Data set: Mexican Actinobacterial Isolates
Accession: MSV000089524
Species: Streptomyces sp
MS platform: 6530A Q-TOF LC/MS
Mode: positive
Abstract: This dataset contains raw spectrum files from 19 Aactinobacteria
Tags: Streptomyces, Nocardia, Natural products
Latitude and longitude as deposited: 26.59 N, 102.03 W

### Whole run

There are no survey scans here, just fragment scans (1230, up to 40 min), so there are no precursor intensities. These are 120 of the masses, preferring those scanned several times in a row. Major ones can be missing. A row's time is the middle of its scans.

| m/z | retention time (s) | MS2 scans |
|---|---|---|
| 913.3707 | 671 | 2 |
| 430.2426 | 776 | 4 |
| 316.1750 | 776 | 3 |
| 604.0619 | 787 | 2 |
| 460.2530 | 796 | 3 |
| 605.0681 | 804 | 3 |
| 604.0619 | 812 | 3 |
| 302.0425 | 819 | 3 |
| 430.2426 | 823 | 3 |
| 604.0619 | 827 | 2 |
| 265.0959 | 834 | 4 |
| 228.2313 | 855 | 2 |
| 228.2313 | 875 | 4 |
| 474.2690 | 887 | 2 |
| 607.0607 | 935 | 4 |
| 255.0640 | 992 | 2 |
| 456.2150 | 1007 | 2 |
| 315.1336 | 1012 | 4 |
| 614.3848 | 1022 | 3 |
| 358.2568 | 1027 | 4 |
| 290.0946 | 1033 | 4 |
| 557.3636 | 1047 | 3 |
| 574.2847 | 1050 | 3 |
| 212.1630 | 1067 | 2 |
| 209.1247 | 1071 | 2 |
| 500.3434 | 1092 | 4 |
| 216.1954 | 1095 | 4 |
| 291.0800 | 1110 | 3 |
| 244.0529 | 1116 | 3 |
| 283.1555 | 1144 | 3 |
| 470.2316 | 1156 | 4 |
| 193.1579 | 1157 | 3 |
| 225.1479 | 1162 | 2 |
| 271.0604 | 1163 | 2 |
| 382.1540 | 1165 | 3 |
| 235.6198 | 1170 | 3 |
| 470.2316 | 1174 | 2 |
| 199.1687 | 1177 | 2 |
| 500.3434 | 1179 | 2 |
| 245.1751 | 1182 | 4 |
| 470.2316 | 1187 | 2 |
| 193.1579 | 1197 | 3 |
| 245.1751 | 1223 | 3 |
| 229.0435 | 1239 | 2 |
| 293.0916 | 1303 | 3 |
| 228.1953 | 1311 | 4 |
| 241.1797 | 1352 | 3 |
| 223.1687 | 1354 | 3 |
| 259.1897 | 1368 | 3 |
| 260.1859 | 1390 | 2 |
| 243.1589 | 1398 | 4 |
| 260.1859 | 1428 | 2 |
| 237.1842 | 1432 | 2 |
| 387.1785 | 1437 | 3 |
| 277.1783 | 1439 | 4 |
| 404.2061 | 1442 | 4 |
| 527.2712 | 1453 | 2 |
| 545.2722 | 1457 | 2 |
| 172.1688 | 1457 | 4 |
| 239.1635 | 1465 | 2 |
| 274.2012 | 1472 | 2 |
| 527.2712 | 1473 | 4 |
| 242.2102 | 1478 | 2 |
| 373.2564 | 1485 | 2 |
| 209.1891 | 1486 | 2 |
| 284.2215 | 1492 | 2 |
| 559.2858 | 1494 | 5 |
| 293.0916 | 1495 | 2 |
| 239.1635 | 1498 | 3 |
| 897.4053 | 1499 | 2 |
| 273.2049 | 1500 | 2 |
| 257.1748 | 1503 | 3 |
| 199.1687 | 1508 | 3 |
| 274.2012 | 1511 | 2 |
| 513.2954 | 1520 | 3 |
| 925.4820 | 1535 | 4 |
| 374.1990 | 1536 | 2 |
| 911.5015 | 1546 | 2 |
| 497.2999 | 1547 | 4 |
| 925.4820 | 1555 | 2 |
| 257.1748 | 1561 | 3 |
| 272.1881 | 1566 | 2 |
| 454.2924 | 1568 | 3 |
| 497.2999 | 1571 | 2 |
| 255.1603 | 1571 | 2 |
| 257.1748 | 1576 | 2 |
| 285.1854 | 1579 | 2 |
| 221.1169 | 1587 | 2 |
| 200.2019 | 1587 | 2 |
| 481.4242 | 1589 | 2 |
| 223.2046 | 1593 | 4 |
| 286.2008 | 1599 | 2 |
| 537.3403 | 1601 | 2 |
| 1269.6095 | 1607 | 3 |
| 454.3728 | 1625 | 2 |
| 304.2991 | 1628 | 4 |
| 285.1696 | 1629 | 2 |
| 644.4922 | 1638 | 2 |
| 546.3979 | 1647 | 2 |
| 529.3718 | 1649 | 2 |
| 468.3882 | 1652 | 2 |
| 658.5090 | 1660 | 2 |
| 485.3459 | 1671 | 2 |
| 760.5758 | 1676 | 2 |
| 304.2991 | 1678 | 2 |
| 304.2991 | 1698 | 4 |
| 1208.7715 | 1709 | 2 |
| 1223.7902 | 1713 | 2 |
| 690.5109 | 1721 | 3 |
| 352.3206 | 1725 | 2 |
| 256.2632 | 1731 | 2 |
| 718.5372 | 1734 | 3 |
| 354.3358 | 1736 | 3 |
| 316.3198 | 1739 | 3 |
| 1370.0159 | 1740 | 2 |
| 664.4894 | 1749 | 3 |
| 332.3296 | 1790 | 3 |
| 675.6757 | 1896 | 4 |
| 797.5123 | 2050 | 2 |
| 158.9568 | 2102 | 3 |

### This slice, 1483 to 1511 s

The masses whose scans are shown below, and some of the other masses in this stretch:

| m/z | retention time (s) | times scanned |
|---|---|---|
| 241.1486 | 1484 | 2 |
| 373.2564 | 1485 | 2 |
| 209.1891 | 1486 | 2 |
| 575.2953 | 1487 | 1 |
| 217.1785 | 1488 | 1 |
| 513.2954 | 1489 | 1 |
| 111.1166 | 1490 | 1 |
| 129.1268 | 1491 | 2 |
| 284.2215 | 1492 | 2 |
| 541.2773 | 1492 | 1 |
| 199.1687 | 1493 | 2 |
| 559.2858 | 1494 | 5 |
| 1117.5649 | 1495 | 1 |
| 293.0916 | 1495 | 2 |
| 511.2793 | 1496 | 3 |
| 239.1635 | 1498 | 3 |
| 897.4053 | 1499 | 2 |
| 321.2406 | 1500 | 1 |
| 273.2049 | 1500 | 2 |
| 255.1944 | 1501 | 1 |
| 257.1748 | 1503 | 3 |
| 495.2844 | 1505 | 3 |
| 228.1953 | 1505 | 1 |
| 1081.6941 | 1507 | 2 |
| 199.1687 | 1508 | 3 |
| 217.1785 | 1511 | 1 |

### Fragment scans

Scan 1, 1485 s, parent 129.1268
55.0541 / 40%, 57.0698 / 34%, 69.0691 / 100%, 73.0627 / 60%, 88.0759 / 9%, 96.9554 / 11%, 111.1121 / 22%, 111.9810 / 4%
Composition C8H17O+; not identified further. (p = 0.99).
Annotated peaks: 69.0691: C5H9+ (loss of C3H8O) | 57.0698: C4H9+ (loss of C4H8O) | 55.0541: C4H7+ (loss of C4H10O)

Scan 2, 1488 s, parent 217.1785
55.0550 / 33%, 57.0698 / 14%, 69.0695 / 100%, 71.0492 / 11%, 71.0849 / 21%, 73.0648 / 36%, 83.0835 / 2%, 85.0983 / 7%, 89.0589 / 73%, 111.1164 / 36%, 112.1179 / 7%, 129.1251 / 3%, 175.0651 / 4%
Ion C12H25O3+, likely [M+H]+ of C12H24O3; structure open. (p = 0.94).
Possible structures for C12H24O3 [M+H]+ (probability): CC(C)C(=O)OCC(C)(C)C(O)C(C)C 0.28 | (1-hydroxy-2,2,4-trimethylpentan-3-yl) 2-methylpropanoate, CC(C)C(=O)OC(C(C)C)C(C)(C)CO 0.07 | 3-hydroxy-2,4,4-trimethylpentyl 2-methylpropanoate, CC(C)C(=O)OCC(C)C(O)C(C)(C)C 0.03 | CC(C)C(=O)OC(C(C)CO)C(C)(C)C 0.03 | something else 0.59
Annotated peaks: 111.1164: C8H15+ | 73.0648: C4H9O+ | 71.0849: C5H11+ | 71.0492: C4H7O+ | 69.0695: C5H9+ | 57.0698: C4H9+ | 55.0550: C4H7+

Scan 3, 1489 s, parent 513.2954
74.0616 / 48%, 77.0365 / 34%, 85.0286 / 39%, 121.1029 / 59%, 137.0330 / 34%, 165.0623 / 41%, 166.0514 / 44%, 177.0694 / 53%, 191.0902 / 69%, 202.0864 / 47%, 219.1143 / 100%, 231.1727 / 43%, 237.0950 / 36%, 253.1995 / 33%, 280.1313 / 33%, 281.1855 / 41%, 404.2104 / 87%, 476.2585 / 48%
By mass alone: 121.1029 C9H13+, 74.0616 C3H8NO+.

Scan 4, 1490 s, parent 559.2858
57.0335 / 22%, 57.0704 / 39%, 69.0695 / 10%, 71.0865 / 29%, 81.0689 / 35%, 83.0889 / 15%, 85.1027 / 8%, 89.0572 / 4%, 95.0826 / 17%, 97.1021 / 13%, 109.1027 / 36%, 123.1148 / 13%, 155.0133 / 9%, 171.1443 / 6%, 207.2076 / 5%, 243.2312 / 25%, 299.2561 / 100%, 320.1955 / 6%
Tentatively the lipid LPI 15:0 (C24H47O12P, [M+H]+). (p = 0.56).
Annotated peaks: 299.2561: C18H35O3+ | 243.2312: C15H31O2+ | 123.1148: C9H15+ | 109.1027: C8H13+ | 97.1021: C7H13+ | 85.1027: C6H13+ | 81.0689: C6H9+ | 71.0865: C5H11+ | 69.0695: C5H9+ | 57.0704: C4H9+ | 57.0335: C3H5O+

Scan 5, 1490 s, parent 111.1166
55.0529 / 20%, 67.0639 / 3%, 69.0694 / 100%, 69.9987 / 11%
Composition C8H15+; not identified further. (p = 0.99).
Annotated peaks: 69.0694: C5H9+ (loss of C3H6) | 55.0529: C4H7+ (loss of C4H8)

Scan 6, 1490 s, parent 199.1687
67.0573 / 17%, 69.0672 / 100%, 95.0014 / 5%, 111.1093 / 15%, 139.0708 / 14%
Composition C12H23O2+; not identified further. This scan alone may not settle the call. Much of the strong signal is not assigned to this ion.

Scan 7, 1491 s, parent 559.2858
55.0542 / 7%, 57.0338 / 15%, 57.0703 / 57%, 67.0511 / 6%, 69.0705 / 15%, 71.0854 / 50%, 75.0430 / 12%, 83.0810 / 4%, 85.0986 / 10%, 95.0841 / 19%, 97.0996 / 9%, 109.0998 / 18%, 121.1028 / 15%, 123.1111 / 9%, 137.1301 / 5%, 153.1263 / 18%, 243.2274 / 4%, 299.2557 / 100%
Tentatively the lipid LPI 15:0 (C24H47O12P, [M+H]+). (p = 0.57).
Annotated peaks: 299.2557: C18H35O3+ | 153.1263: C10H17O+ | 121.1028: C9H13+ | 109.0998: C8H13+ | 97.0996: C7H13+ | 95.0841: C7H11+ | 75.0430: C3H7O2+ | 71.0854: C5H11+ | 69.0705: C5H9+ | 57.0703: C4H9+ | 57.0338: C3H5O+ | 55.0542: C4H7+

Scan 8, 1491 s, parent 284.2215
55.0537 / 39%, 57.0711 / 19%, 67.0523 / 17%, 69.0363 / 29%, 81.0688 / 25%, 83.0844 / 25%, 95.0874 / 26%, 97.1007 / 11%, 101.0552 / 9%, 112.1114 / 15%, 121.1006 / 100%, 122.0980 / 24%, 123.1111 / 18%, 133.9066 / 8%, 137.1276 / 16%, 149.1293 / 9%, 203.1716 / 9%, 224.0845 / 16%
Ion C16H30NO3+, likely [M+H]+ of C16H29NO3; structure open. (p = 0.79).
Annotated peaks: 122.0980: C8H12N+ | 121.1006: C9H13+ | 112.1114: C7H14N+ | 97.1007: C7H13+ | 83.0844: C6H11+ | 81.0688: C6H9+ | 67.0523: C5H7+ | 57.0711: C4H9+ | 55.0537: C4H7+

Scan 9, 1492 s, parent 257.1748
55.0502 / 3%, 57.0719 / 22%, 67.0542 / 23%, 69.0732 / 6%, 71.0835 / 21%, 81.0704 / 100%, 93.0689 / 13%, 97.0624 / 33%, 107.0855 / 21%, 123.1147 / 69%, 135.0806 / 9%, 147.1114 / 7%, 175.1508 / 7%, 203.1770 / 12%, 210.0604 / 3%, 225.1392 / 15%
Tentative composition C14H25O4+. Another ion of the same compound would help confirm this. (p = 0.77).
Annotated peaks: 135.0806: C9H11O+ | 107.0855: C8H11+ | 93.0689: C7H9+ | 81.0704: C6H9+ | 71.0835: C5H11+ | 67.0542: C5H7+

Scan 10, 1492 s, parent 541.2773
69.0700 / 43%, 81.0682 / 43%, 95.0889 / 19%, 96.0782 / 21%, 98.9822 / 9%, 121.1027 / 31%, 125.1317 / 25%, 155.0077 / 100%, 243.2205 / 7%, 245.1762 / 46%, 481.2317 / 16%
Tentative composition C24H46O11P+. Another ion of the same compound would help confirm this. (p = 0.60).
Annotated peaks: 245.1762: C13H25O4+ | 125.1317: C9H17+ | 121.1027: C9H13+ | 98.9822: H4O4P+ | 81.0682: C6H9+ | 69.0700: C5H9+

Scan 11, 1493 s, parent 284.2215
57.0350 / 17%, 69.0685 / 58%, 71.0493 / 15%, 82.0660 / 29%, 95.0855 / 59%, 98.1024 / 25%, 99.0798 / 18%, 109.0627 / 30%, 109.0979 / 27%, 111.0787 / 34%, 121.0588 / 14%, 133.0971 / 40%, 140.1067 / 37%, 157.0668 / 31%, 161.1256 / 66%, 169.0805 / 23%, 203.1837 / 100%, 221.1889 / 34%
Composition C16H30NO3+; not identified further. This scan alone may not settle the call. Much of the strong signal is not assigned to this ion.

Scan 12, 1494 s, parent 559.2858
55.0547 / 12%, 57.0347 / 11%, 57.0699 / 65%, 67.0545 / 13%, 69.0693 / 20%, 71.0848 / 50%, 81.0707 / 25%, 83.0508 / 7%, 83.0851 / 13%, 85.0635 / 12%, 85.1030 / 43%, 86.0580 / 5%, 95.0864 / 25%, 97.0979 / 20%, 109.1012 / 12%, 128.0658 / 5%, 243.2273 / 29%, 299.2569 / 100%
Tentatively the lipid LPI 15:0 (C24H47O12P, [M+H]+). (p = 0.57).
Annotated peaks: 299.2569: C18H35O3+ | 109.1012: C8H13+ | 95.0864: C7H11+ | 85.0635: C5H9O+ | 83.0851: C6H11+ | 83.0508: C5H7O+ | 81.0707: C6H9+ | 71.0848: C5H11+ | 69.0693: C5H9+ | 67.0545: C5H7+ | 57.0699: C4H9+ | 57.0347: C3H5O+ | 55.0547: C4H7+

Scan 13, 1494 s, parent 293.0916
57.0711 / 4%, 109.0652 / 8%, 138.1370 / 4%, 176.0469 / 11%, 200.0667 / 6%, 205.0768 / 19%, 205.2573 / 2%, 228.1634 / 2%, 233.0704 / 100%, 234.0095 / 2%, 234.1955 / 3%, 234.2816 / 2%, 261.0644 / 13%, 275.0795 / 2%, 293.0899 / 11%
Ion C17H13N2O3+, likely [M+H]+ of C17H12N2O3; structure open. (p = 0.93).
Possible structures for C17H12N2O3 [M+H]+ (probability): Phaitanthrin e, COC(=O)c1c2ccccc2n2c(=O)c3ccccc3[nH]c12 0.23 | methyl 1-(furan-3-yl)-9H-pyrido[3,4-b]indole-3-carboxylate, COC(=O)c1cc2c([nH]c3ccccc32)c(-c2ccoc2)n1 0.03 | something else 0.74
Annotated peaks: 293.0899: C17H13N2O3+ (precursor) | 261.0644: C16H9N2O2+ (loss of CH4O) | 233.0704: C15H9N2O+ (loss of C2H4O2) | 205.0768: C14H9N2+ (loss of C3H4O3)

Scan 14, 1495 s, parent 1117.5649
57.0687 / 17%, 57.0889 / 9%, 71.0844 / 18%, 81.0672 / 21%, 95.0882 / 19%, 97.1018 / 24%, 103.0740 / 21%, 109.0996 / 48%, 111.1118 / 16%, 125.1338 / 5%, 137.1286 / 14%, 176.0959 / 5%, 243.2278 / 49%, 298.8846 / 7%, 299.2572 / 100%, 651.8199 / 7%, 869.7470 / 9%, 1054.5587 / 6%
Elutes with scan 4, and together they fit one molecule, C24H47O12P, as [M+H]+ there and [2M+H]+ here. Tentatively the lipid LPI 15:0 (C24H47O12P, [2M+H]+). Another ion of the same compound would help confirm this. (p = 0.54).
Annotated peaks: 299.2572: C18H35O3+ | 125.1338: C9H17+ | 109.0996: C8H13+ | 103.0740: C5H11O2+ | 97.1018: C7H13+ | 71.0844: C5H11+ | 57.0687: C4H9+

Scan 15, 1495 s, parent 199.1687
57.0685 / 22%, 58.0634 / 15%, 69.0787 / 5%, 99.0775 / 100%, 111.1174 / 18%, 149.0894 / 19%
Tentative composition C12H23O2+. This scan alone may not settle the call. Much of the strong signal is not assigned to this ion.

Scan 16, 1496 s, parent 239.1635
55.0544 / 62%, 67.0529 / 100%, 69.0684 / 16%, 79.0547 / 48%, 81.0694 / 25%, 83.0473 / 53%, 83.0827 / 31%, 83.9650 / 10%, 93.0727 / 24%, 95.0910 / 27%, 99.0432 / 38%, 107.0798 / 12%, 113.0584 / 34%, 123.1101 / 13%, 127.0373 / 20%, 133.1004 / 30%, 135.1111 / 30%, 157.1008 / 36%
Tentative composition C14H23O3+. This scan alone may not settle the call. (p = 0.80).
Annotated peaks: 157.1008: C12H13+ | 133.1004: C10H13+ | 127.0373: C6H7O3+ | 113.0584: C6H9O2+ | 99.0432: C5H7O2+ | 83.0473: C5H7O+ | 81.0694: C6H9+ | 79.0547: C6H7+ | 69.0684: C5H9+ | 67.0529: C5H7+ | 55.0544: C4H7+

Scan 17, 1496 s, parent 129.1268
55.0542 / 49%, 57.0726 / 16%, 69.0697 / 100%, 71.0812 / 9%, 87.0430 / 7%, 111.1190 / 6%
Composition C8H17O+; not identified further. (p = 0.99).
Annotated peaks: 69.0697: C5H9+ (loss of C3H8O) | 55.0542: C4H7+ (loss of C4H10O)

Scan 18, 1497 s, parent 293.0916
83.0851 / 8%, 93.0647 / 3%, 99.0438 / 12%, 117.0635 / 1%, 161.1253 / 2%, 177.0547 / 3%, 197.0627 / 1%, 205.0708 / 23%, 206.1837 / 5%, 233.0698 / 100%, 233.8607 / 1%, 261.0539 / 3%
Ion C17H13N2O3+, likely [M+H]+ of C17H12N2O3; structure open. This scan alone may not settle the call. (p = 0.89).
Possible structures for C17H12N2O3 [M+H]+ (probability): Phaitanthrin e, COC(=O)c1c2ccccc2n2c(=O)c3ccccc3[nH]c12 0.19 | something else 0.81
Annotated peaks: 233.0698: C15H9N2O+ (loss of C2H4O2) | 99.0438: C5H7O2+

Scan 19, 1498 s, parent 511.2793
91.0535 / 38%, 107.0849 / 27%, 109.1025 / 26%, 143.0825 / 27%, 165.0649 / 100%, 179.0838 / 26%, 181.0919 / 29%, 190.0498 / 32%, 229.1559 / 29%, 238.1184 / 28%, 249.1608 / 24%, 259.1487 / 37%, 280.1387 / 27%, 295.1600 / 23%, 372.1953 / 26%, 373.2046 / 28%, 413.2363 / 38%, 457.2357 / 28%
By mass alone: 109.1025 C8H13+.

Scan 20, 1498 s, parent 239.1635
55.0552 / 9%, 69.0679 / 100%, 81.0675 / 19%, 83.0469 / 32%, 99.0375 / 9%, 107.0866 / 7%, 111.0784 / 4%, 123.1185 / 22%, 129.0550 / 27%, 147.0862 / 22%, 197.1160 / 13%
Ion C14H23O3+, likely [M+H]+ of C14H22O3; structure open. This scan alone may not settle the call. (p = 0.72).
Possible structures for C14H22O3 [M+H]+ (probability): geranyl acetoacetate, CC(=O)CC(=O)OCC=C(C)CCC=C(C)C 0.32 | something else 0.68
Annotated peaks: 197.1160: C11H17O3+ (loss of C3H6) | 129.0550: C6H9O3+ | 123.1185: C9H15+ | 107.0866: C8H11+ | 69.0679: C5H9+ | 55.0552: C4H7+

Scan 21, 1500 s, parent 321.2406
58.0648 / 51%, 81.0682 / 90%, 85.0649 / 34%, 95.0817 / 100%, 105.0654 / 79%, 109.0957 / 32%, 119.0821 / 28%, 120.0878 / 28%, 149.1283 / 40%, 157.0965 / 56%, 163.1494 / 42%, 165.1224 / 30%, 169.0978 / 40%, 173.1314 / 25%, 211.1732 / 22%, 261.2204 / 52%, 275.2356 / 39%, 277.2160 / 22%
Tentative composition C18H34NaO3+. Another ion of the same compound would help confirm this. (p = 0.86).
Annotated peaks: 275.2356: C17H32NaO+ (loss of CH2O2) | 163.1494: C12H19+ | 85.0649: C5H9O+

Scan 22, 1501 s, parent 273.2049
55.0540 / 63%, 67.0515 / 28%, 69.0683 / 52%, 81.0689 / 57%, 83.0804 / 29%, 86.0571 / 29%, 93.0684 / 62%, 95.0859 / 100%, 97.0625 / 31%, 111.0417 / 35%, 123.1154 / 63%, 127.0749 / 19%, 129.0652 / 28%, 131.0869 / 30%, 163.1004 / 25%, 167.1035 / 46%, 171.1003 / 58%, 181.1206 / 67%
Tentative composition C15H29O4+. This scan alone may not settle the call. (p = 0.69).
Possible structures for C15H28O4 [M+H]+ (probability): 15-hydroxy-4-oxopentadecanoic acid, O=C(O)CCC(=O)CCCCCCCCCCCO 0.11 | something else 0.89
Annotated peaks: 171.1003: C9H15O3+ | 131.0869: C10H11+ | 127.0749: C7H11O2+ | 123.1154: C9H15+ | 95.0859: C7H11+ | 93.0684: C7H9+ | 81.0689: C6H9+ | 69.0683: C5H9+ | 55.0540: C4H7+

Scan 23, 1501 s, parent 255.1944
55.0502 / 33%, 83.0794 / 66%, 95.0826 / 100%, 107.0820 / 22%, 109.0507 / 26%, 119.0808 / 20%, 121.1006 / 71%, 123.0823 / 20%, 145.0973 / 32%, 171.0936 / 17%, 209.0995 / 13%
Tentative composition C15H27O3+. Much of the strong signal is not assigned to this ion.

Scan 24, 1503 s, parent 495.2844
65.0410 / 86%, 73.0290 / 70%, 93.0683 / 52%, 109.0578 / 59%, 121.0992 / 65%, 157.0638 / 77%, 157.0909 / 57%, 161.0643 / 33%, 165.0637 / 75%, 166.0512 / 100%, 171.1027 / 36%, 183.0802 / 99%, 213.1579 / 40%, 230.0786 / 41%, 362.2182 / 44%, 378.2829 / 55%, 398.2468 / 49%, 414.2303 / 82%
By mass alone: 73.0290 C3H5O2+.

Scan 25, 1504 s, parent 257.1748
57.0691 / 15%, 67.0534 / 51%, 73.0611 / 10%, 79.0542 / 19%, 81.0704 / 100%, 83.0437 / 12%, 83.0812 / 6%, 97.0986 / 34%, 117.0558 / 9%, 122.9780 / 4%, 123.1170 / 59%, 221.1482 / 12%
Candidate ion formulas, none certain: C14H25O4+, score 0.67; C15H21N4+, score 0.13. Top candidate: [M+H]+ of C14H24O4. If C14H25O4+: peaks explained: 123.1170 C9H15+, 117.0558 C5H9O3+, 81.0704 C6H9+, 79.0542 C6H7+, 67.0534 C5H7+, 57.0691 C4H9+.

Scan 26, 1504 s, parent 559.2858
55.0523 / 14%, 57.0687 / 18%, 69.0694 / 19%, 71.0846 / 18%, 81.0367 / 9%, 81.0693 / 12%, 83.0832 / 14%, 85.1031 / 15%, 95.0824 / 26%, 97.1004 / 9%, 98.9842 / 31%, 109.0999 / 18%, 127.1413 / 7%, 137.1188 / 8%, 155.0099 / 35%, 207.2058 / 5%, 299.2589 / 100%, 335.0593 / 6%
Ion C24H48O12P+, likely [M+H]+ of C24H47O12P; structure open. This scan alone may not settle the call. (p = 0.92).
Annotated peaks: 299.2589: C18H35O3+ | 155.0099: C3H8O5P+ | 109.0999: C8H13+ | 98.9842: H4O4P+ | 97.1004: C7H13+ | 81.0693: C6H9+ | 71.0846: C5H11+ | 69.0694: C5H9+ | 57.0687: C4H9+ | 55.0523: C4H7+

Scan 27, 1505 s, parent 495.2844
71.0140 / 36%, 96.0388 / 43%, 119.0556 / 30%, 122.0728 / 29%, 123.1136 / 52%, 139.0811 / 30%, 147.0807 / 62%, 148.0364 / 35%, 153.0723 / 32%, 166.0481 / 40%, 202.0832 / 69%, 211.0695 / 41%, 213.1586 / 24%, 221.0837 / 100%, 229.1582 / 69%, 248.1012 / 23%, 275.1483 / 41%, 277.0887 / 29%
By mass alone: 71.0140 C3H3O2+.

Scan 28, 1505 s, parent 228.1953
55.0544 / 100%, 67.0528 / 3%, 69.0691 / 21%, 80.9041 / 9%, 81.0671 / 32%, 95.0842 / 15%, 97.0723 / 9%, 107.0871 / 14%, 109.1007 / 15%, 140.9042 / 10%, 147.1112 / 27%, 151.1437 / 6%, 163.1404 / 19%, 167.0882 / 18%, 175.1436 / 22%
Composition C13H26NO2+; not identified further. (p = 0.99).
Annotated peaks: 109.1007: C8H13+ | 107.0871: C8H11+ | 95.0842: C7H11+ | 69.0691: C5H9+ | 55.0544: C4H7+

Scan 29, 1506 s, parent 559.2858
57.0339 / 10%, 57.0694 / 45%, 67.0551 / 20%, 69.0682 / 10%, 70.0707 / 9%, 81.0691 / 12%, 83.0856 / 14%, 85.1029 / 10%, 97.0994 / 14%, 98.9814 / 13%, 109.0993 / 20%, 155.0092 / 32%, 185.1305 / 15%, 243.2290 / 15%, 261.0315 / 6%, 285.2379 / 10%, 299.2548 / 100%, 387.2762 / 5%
Ion C24H48O12P+, likely [M+H]+ of C24H47O12P; structure open. (p = 0.78).
Annotated peaks: 387.2762: C21H39O6+ | 299.2548: C18H35O3+ | 243.2290: C15H31O2+ | 185.1305: C14H17+ | 155.0092: C3H8O5P+ | 109.0993: C8H13+ | 97.0994: C7H13+ | 85.1029: C6H13+ | 83.0856: C6H11+ | 81.0691: C6H9+ | 69.0682: C5H9+ | 67.0551: C5H7+ | 57.0694: C4H9+ | 57.0339: C3H5O+

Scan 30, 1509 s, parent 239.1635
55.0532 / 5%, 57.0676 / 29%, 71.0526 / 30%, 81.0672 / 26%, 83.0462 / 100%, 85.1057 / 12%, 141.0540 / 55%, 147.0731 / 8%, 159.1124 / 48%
Tentative composition C14H23O3+. This scan alone may not settle the call. Much of the strong signal is not assigned to this ion.

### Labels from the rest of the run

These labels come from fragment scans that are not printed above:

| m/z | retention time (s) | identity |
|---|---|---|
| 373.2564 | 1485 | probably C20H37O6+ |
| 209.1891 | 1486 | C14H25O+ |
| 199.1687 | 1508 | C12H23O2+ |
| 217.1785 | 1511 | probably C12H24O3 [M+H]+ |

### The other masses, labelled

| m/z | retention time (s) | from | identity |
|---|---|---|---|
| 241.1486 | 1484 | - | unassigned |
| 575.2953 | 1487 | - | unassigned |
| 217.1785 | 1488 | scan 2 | probably C12H24O3 [M+H]+ |
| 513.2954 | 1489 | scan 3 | unassigned |
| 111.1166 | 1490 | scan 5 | C8H15+ |
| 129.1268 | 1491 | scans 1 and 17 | C8H17O+ |
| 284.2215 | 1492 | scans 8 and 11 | probably C16H29NO3 [M+H]+ |
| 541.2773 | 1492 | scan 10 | tentatively C24H46O11P+ |
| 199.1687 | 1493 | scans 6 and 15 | probably C12H23O2+ (the spectrum may be mixed) |
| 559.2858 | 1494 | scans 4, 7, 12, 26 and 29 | tentatively LPI 15:0, C24H47O12P [M+H]+ |
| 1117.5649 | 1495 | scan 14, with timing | probably [2M+H]+ of the molecule that gives 559.2858 (tentatively LPI 15:0) |
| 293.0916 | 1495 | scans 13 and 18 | probably C17H12N2O3 [M+H]+ |
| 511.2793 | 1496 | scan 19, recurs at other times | unassigned (perhaps background, or a peak's tail) |
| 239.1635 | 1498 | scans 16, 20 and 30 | probably C14H22O3 [M+H]+ |
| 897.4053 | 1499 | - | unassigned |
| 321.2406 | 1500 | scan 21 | tentatively C18H34NaO3+ |
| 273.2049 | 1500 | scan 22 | tentatively C15H29O4+ |
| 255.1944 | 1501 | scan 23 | tentatively C15H27O3+ (the spectrum may be mixed) |
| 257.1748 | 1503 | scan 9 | tentatively C14H25O4+ |
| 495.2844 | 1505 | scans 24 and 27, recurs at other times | unassigned (perhaps background, or a peak's tail) |
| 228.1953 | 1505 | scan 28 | C13H26NO2+ |
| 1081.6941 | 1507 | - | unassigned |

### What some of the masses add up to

- At 1494 s, 2 masses probably come from one molecule, tentatively LPI 15:0 (C24H47O12P): 559.2858 [M+H]+ and 1117.5649 [2M+H]+.